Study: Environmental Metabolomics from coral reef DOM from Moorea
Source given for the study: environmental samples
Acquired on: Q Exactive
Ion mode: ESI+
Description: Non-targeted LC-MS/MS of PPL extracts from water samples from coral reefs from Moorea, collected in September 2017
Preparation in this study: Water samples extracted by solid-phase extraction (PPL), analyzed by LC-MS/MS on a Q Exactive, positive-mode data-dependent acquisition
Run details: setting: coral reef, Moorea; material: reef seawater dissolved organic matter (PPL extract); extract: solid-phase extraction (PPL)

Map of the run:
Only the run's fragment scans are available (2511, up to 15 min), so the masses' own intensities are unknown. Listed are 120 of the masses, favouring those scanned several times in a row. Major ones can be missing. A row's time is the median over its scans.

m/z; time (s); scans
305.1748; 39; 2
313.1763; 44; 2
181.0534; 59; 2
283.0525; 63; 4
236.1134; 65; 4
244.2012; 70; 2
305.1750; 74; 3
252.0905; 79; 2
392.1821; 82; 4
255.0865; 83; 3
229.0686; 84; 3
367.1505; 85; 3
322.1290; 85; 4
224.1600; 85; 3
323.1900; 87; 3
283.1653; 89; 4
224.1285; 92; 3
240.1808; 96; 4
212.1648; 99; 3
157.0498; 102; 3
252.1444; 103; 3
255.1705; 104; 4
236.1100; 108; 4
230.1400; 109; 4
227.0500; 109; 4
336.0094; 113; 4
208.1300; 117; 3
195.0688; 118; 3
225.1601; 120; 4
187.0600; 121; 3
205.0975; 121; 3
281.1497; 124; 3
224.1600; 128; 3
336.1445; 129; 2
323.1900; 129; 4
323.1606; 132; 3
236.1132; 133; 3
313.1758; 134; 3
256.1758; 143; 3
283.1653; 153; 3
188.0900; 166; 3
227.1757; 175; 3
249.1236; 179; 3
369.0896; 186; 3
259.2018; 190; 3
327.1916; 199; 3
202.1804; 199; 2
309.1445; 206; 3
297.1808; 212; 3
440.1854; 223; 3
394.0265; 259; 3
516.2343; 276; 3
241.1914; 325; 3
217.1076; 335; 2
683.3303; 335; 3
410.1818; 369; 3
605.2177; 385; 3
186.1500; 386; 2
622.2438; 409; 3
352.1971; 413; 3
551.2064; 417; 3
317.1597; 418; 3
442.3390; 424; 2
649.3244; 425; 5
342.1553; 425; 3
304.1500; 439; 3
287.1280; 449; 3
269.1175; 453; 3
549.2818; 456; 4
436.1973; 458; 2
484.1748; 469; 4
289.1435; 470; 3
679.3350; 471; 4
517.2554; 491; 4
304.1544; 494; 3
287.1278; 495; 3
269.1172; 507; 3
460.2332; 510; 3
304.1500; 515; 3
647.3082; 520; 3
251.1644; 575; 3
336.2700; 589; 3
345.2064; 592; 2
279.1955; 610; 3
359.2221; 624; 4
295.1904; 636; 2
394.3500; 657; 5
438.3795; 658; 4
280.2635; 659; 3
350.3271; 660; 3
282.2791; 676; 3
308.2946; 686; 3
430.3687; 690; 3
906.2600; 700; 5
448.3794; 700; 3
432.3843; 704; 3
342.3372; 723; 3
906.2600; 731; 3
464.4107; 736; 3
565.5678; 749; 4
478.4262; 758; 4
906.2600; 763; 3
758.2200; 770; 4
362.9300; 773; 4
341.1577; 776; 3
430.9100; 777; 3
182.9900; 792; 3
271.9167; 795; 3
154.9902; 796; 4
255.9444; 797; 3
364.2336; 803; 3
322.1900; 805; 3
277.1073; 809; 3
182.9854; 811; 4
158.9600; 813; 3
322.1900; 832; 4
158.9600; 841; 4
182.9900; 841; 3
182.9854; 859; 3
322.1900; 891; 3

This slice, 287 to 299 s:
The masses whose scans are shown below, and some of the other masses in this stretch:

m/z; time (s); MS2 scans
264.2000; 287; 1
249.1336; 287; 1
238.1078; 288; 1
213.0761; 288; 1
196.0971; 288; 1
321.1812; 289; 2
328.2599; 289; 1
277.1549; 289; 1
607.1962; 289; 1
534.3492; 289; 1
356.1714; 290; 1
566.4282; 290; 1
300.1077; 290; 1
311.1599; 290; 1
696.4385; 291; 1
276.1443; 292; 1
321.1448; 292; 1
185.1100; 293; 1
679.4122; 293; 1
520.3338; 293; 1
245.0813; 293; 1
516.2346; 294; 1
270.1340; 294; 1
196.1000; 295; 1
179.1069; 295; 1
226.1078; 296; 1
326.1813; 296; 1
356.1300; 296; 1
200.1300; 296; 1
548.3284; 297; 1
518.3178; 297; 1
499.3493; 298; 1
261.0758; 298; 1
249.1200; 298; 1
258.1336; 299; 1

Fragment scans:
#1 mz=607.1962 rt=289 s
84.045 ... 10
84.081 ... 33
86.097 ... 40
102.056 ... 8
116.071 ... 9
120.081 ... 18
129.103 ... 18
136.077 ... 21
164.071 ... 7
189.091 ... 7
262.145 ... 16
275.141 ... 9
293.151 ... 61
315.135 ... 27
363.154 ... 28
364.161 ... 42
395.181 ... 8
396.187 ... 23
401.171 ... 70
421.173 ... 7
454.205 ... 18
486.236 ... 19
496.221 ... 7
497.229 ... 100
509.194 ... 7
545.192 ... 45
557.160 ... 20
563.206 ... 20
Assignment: Tentative formulas, best first: C28H35N2O11S+ 0.61. Top candidate: [M+H]+ of C28H34N2O11S. If C28H35N2O11S+: assigned product ions: 563.206 C27H35N2O9S+, 557.160 C27H29N2O9S+, 509.194 C27H29N2O8+, 497.229 C27H33N2O7+, 454.205 C26H32NO4S+, 401.171 C21H25N2O6+, 364.161 C15H26NO9+, 363.154 C22H23N2OS+, 293.151 C15H21N2O4+, 189.091 C12H13O2+, 164.071 C9H10NO2+, 136.077 C8H10NO+, 129.103 C6H13N2O+, 120.081 C8H10N+, 116.071 C5H10NO2+, 102.056 C4H8NO2+, 86.097 C5H12N+, 84.081 C5H10N+, 84.045 C4H6NO+. Losses from the precursor: CO2 to 563.206.

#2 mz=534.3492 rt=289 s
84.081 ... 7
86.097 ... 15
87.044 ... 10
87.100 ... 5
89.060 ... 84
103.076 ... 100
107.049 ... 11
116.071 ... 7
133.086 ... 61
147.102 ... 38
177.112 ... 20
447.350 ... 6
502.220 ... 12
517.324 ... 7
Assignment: Likely COCCOCCOCCOCCOCCOCCOCCOCCOCCOCCOCCO (C23H48O12, [M+NH4]+). Class: Organooxygen compounds.
Ranked candidates for C23H48O12 [M+NH4]+:
  0.75 COCCOCCOCCOCCOCCOCCOCCOCCOCCOCCOCCO
  0.25 something else
Annotated peaks:
  517.324 = C23H49O12+
  177.112 = C8H17O4+
  147.102 = C7H15O3+ (*CCOCCOCCOC)
  133.086 = C6H13O3+
  107.049 = C7H7O+
  103.076 = C5H11O2+ (*CCOCCOC)
  89.060 = C4H9O2+
  87.044 = C4H7O2+

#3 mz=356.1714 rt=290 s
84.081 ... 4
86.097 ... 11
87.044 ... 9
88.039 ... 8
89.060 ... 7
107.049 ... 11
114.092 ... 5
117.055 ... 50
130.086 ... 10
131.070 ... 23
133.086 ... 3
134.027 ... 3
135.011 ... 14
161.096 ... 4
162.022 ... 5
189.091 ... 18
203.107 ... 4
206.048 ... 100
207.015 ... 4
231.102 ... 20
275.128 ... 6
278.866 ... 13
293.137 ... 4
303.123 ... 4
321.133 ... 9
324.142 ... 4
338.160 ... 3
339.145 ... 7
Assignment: Ion formula probably C17H26NO7+. A better scan would help confirm this.
Annotated peaks:
  339.145 = C17H23O7+
  321.133 = C17H21O6+
  303.123 = C17H19O5+
  275.128 = C16H19O4+
  231.102 = C14H15O3+
  203.107 = C13H15O2+
  189.091 = C12H13O2+
  161.096 = C11H13O+
  131.070 = C6H11O3+
  117.055 = C5H9O3+
  107.049 = C7H7O+
  89.060 = C4H9O2+
  87.044 = C4H7O2+

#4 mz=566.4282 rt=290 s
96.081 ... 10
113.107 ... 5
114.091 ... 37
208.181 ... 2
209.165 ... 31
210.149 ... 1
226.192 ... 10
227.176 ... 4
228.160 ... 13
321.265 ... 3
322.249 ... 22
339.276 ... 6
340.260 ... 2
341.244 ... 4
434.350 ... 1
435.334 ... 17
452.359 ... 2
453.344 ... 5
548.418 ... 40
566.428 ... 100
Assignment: Tentatively O=C1CCCCCNC(=O)CCCCCNC(=O)CCCCCNC(=O)CCCCCNC(=O)CCCCCN1 (C30H55N5O5, [M+H]+).
Ranked candidates for C30H55N5O5 [M+H]+:
  0.58 O=C1CCCCCNC(=O)CCCCCNC(=O)CCCCCNC(=O)CCCCCNC(=O)CCCCCN1
  0.42 something else
Annotated peaks:
  566.428 = C30H56N5O5+ precursor
  548.418 = C30H54N5O4+
  453.344 = C24H45N4O4+
  452.359 = C24H46N5O3+
  435.334 = C24H43N4O3+
  341.244 = C18H33N2O4+
  340.260 = C18H34N3O3+
  339.276 = C18H35N4O2+
  322.249 = C18H32N3O2+
  228.160 = C12H22NO3+
  227.176 = C12H23N2O2+
  226.192 = C12H24N3O+
  209.165 = C12H21N2O+
  208.181 = C12H22N3+
  114.091 = C6H12NO+
  113.107 = C6H13N2+
  96.081 = C6H10N+

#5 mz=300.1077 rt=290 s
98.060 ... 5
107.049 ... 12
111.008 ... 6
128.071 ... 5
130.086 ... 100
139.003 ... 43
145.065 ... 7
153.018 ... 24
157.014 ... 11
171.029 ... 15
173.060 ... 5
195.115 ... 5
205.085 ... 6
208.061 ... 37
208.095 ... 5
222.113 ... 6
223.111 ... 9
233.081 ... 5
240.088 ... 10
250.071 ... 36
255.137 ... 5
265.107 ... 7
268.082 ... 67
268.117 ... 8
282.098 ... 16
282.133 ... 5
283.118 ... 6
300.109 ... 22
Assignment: Likely formula C13H17NO7 ([M+H]+, ion C13H18NO7+). Class: Carboxylic acids and derivatives.
Annotated peaks:
  300.109 = C13H18NO7+ precursor
  282.098 = C13H16NO6+
  268.082 = C12H14NO6+
  250.071 = C12H12NO5+
  240.088 = C11H14NO5+
  222.113 = C12H16NO3+
  208.061 = C10H10NO4+
  173.060 = C11H9O2+
  171.029 = C7H7O5+
  157.014 = C6H5O5+
  153.018 = C7H5O4+
  145.065 = C10H9O+
  130.086 = C6H12NO2+
  128.071 = C6H10NO2+
  111.008 = C5H3O3+
  107.049 = C7H7O+
  98.060 = C5H8NO+

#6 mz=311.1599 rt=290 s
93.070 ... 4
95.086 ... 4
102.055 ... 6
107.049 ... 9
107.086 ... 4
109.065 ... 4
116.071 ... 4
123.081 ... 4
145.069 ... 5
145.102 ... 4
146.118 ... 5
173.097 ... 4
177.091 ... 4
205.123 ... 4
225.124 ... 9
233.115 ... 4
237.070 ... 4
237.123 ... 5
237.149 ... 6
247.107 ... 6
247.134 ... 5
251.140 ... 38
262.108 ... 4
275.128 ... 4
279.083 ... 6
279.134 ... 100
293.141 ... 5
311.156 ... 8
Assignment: Ion formula probably C15H23N2O5+. This ion alone may not settle the call.
Annotated peaks:
  279.134 = C14H19N2O4+
  251.140 = C13H19N2O3+
  237.149 = C14H21O3+
  237.123 = C12H17N2O3+
  225.124 = C11H17N2O3+
  146.118 = C7H16NO2+
  145.102 = C11H13+
  107.049 = C7H7O+
  102.055 = C4H8NO2+
  93.070 = C7H9+

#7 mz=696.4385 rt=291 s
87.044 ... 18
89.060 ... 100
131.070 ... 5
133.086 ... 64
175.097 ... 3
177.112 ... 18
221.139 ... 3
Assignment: Likely HO-PEG15-OH, OCCOCCOCCOCCOCCOCCOCCOCCOCCOCCOCCOCCOCCOCCOCCO (C30H62O16, [M+NH4]+). Class: Organooxygen compounds.
Ranked candidates for C30H62O16 [M+NH4]+:
  0.89 HO-PEG15-OH, OCCOCCOCCOCCOCCOCCOCCOCCOCCOCCOCCOCCOCCOCCOCCO
  0.11 something else
Annotated peaks:
  177.112 = C8H17O4+ (*CCOCCOCCOCCO)
  133.086 = C6H13O3+ (*CCOCCOCCO)
  131.070 = C6H11O3+
  89.060 = C4H9O2+ (*CCOCCO)
  87.044 = C4H7O2+

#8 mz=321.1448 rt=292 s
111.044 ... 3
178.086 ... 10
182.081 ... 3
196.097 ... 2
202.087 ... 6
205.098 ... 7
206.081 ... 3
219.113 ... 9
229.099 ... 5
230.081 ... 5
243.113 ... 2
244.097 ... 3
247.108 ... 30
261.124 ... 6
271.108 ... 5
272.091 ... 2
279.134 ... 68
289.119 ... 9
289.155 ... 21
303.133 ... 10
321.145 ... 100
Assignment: The ion is C16H21N2O5+.
Annotated peaks:
  321.145 = C16H21N2O5+ precursor
  303.133 = C16H19N2O4+
  289.119 = C15H17N2O4+
  279.134 = C14H19N2O4+
  271.108 = C15H15N2O3+
  261.124 = C14H17N2O3+
  247.108 = C13H15N2O3+
  230.081 = C13H12NO3+
  219.113 = C12H15N2O2+
  206.081 = C11H12NO3+
  205.098 = C11H13N2O2+
  202.087 = C12H12NO2+
  182.081 = C9H12NO3+
  178.086 = C10H12NO2+
  111.044 = C6H7O2+

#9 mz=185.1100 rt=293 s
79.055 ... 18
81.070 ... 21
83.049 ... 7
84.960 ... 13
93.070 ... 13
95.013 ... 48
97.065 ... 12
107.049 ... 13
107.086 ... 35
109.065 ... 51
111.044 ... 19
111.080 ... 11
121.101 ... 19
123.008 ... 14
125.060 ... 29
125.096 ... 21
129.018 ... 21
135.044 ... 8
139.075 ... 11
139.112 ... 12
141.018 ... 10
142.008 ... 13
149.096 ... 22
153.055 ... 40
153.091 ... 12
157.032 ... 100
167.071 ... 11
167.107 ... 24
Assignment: Small ions: 121.101 C9H13+, 107.086 C8H11+, 93.070 C7H9+, 81.070 C6H9+, 79.055 C6H7+.

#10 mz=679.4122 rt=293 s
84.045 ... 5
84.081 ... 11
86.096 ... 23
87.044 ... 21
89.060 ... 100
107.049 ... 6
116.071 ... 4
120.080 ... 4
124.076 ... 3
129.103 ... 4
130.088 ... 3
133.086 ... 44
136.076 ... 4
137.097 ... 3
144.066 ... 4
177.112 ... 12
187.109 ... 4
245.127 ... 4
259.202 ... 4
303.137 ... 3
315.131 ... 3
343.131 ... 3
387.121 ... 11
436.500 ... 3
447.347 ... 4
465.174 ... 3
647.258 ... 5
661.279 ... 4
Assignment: Elutes with scan 7, and the two masses fit one molecule, C30H62O16, as [M+NH4]+ there and [M+H]+ here. Without that clue: Small ions: 133.086 C6H13O3+, 107.049 C7H7O+, 89.060 C4H9O2+, 87.044 C4H7O2+, 86.096 C5H12N+, 84.081 C5H10N+.

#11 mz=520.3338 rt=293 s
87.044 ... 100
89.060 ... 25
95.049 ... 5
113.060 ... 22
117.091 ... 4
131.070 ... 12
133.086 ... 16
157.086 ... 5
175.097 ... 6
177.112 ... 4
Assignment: Likely undecaethylene glycol, OCCOCCOCCOCCOCCOCCOCCOCCOCCOCCOCCO (C22H46O12, [M+NH4]+). Class: Organooxygen compounds.
Ranked candidates for C22H46O12 [M+NH4]+:
  0.71 undecaethylene glycol, OCCOCCOCCOCCOCCOCCOCCOCCOCCOCCOCCO
  0.29 something else
Annotated peaks:
  175.097 = C8H15O4+
  157.086 = C8H13O3+
  133.086 = C6H13O3+ (*CCOCCOCCO)
  131.070 = C6H11O3+
  113.060 = C6H9O2+
  95.049 = C6H7O+
  89.060 = C4H9O2+ (*CCOCCO)
  87.044 = C4H7O2+

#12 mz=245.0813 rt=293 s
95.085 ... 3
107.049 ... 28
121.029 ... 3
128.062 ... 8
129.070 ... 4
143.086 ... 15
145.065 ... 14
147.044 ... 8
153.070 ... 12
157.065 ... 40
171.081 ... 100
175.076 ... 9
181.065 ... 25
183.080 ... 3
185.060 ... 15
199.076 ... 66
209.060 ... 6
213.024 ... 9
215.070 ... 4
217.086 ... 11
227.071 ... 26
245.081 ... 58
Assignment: The ion is C14H13O4+.
Annotated peaks:
  245.081 = C14H13O4+ precursor
  227.071 = C14H11O3+
  217.086 = C13H13O3+
  209.060 = C14H9O2+
  199.076 = C13H11O2+
  185.060 = C12H9O2+
  181.065 = C13H9O+
  175.076 = C11H11O2+
  171.081 = C12H11O+
  157.065 = C11H9O+
  153.070 = C12H9+
  147.044 = C9H7O2+
  145.065 = C10H9O+
  143.086 = C11H11+
  107.049 = C7H7O+

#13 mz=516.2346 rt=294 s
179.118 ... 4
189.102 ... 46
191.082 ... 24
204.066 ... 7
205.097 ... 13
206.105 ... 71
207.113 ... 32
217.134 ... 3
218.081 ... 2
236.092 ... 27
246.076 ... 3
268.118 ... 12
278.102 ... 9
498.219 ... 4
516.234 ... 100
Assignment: Tentative formulas, best first: C26H34N3O8+ 0.32.

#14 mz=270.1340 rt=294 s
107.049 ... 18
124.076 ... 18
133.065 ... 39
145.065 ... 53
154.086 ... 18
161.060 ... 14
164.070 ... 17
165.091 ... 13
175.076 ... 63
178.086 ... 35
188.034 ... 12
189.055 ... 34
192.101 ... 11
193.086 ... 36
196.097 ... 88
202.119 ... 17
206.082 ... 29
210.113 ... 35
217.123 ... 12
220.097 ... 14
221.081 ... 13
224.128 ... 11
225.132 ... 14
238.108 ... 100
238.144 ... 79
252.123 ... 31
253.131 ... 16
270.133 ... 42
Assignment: The ion is C13H20NO5+.
Annotated peaks:
  270.133 = C13H20NO5+ precursor
  253.131 = C13H19NO4+•
  252.123 = C13H18NO4+
  238.108 = C12H16NO4+
  224.128 = C12H18NO3+
  221.081 = C12H13O4+
  220.097 = C12H14NO3+
  210.113 = C11H16NO3+
  206.082 = C11H12NO3+
  196.097 = C10H14NO3+
  193.086 = C11H13O3+
  189.055 = C11H9O3+
  178.086 = C10H12NO2+
  175.076 = C11H11O2+
  165.091 = C10H13O2+
  161.060 = C10H9O2+
  154.086 = C8H12NO2+
  145.065 = C10H9O+
  133.065 = C9H9O+
  124.076 = C7H10NO+
  107.049 = C7H7O+

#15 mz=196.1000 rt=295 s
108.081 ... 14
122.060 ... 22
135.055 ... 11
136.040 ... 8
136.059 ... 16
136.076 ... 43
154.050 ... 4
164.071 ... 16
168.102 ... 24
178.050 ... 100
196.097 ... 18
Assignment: Unassigned.

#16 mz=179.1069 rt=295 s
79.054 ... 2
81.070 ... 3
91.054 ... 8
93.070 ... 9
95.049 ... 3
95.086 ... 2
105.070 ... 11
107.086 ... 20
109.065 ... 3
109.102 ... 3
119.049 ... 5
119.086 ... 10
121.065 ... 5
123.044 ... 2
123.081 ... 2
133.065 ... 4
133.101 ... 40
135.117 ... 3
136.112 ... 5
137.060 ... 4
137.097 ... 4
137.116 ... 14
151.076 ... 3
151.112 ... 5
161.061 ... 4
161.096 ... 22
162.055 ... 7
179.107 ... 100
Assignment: The ion is C11H15O2+.
Annotated peaks:
  179.107 = C11H15O2+ precursor
  161.096 = C11H13O+
  151.112 = C10H15O+
  151.076 = C9H11O2+
  137.097 = C9H13O+
  137.060 = C8H9O2+
  135.117 = C10H15+
  133.101 = C10H13+
  133.065 = C9H9O+
  123.081 = C8H11O+
  123.044 = C7H7O2+
  121.065 = C8H9O+
  119.086 = C9H11+
  119.049 = C8H7O+
  109.102 = C8H13+
  109.065 = C7H9O+
  107.086 = C8H11+
  105.070 = C8H9+
  95.086 = C7H11+
  95.049 = C6H7O+
  93.070 = C7H9+
  91.054 = C7H7+
  81.070 = C6H9+
  79.054 = C6H7+

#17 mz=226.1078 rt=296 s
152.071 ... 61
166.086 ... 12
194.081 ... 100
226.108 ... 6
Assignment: Likely formula C11H15NO4 ([M+H]+, ion C11H16NO4+).
Annotated peaks:
  226.108 = C11H16NO4+ precursor
  194.081 = C10H12NO3+
  166.086 = C9H12NO2+
  152.071 = C8H10NO2+

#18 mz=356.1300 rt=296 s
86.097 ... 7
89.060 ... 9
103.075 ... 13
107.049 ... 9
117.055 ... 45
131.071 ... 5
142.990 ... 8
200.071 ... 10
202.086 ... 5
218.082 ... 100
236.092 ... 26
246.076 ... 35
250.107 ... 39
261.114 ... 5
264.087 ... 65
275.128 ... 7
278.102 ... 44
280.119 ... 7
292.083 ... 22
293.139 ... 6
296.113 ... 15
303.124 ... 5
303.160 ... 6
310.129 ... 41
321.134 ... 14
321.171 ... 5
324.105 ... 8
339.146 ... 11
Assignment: Ion formula probably C20H19FNO4+.
Annotated peaks:
  250.107 = C13H16NO4+
  246.076 = C13H12NO4+
  236.092 = C12H14NO4+
  218.082 = C12H12NO3+
  202.086 = C12H12NO2+
  200.071 = C12H10NO2+
  131.071 = C6H11O3+
  117.055 = C5H9O3+
  107.049 = C7H7O+
  103.075 = C5H11O2+
  86.097 = C5H12N+

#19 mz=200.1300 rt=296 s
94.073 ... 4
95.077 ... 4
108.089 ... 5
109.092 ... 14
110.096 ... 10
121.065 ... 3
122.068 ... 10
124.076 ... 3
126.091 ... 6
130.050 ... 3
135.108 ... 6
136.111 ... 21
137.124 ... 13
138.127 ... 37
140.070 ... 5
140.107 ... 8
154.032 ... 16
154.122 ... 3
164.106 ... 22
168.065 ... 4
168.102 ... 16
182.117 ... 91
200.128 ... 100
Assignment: Ion formula probably C10H18NO3+.
Annotated peaks:
  200.128 = C10H18NO3+ precursor
  182.117 = C10H16NO2+
  168.102 = C9H14NO2+
  164.106 = C10H14NO+
  140.107 = C8H14NO+
  140.070 = C7H10NO2+
  138.127 = C9H16N+
  136.111 = C9H14N+
  126.091 = C7H12NO+
  110.096 = C7H12N+

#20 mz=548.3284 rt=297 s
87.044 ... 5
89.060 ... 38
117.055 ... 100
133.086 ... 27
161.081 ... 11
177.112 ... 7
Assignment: Likely COC(=O)COCCOCCOCCOCCOCCOCCOCCOCCOCCOCCO (C23H46O13, [M+NH4]+). Class: Carboxylic acids and derivatives.
Ranked candidates for C23H46O13 [M+NH4]+:
  0.73 COC(=O)COCCOCCOCCOCCOCCOCCOCCOCCOCCOCCO
  0.04 O=C(O)CCOCCOCCOCCOCCOCCOCCOCCOCCOCCOCCO
  0.23 something else
Annotated peaks:
  177.112 = C8H17O4+ (*CCOCCOCCOCCO)
  161.081 = C7H13O4+
  133.086 = C6H13O3+ (*CCOCCOCCO)
  117.055 = C5H9O3+
  89.060 = C4H9O2+ (*CCOCCO)
  87.044 = C4H7O2+

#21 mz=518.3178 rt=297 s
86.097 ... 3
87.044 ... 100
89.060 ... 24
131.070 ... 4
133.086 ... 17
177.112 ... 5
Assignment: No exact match. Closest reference: undecaethylene glycol, OCCOCCOCCOCCOCCOCCOCCOCCOCCOCCOCCO ([M+NH4]+ 520.3328), shifted by -2.0157 (-H2). That gives C22H44O12 ([M+NH4]+). The formula is firmer than the structure.
Annotated peaks:
  177.112 = C8H17O4+
  133.086 = C6H13O3+
  131.070 = C6H11O3+
  89.060 = C4H9O2+
  87.044 = C4H7O2+

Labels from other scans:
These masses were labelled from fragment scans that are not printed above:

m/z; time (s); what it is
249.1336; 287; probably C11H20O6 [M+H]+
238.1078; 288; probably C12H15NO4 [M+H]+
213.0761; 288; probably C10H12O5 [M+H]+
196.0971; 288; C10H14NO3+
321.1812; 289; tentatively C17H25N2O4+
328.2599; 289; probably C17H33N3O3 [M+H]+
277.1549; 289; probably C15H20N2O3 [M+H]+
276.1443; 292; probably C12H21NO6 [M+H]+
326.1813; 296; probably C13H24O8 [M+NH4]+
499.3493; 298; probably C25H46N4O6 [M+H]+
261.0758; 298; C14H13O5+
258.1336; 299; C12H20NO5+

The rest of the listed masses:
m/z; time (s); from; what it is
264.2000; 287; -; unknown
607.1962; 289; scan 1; unknown
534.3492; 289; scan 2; likely COCCOCCOCCOCCOCCOCCOCCOCCOCCOCCOCCO, C23H48O12 [M+NH4]+, usually a lab contaminant
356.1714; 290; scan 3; tentatively C17H26NO7+
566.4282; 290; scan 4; tentatively O=C1CCCCCNC(=O)CCCCCNC(=O)CCCCCNC(=O)CCCCCNC(=O)CCCCCN1, C30H55N5O5 [M+H]+, usually a lab contaminant
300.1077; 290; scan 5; probably C13H17NO7 [M+H]+
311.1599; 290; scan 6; tentatively C15H23N2O5+
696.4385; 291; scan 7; likely HO-PEG15-OH, C30H62O16 [M+NH4]+, usually a lab contaminant
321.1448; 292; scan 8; C16H21N2O5+
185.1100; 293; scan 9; unknown
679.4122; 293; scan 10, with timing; probably [M+H]+ of the molecule that gives 696.4385 (likely HO-PEG15-OH), usually a lab contaminant
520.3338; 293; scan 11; likely undecaethylene glycol, C22H46O12 [M+NH4]+, usually a lab contaminant
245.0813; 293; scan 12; C14H13O4+
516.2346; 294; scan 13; unknown
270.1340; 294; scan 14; C13H20NO5+
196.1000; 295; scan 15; unknown
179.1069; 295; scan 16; C11H15O2+
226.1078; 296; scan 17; probably C11H15NO4 [M+H]+
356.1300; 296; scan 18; tentatively C20H19FNO4+
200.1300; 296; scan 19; tentatively C10H18NO3+
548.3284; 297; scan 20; likely COC(=O)COCCOCCOCCOCCOCCOCCOCCOCCOCCOCCO, C23H46O13 [M+NH4]+, usually a lab contaminant
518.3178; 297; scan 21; probably C22H44O12 [M+NH4]+
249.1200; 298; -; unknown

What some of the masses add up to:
- At 291 s, 2 masses probably come from one molecule, likely HO-PEG15-OH (C30H62O16), usually a lab contaminant: 696.4385 [M+NH4]+ and 679.4122 [M+H]+.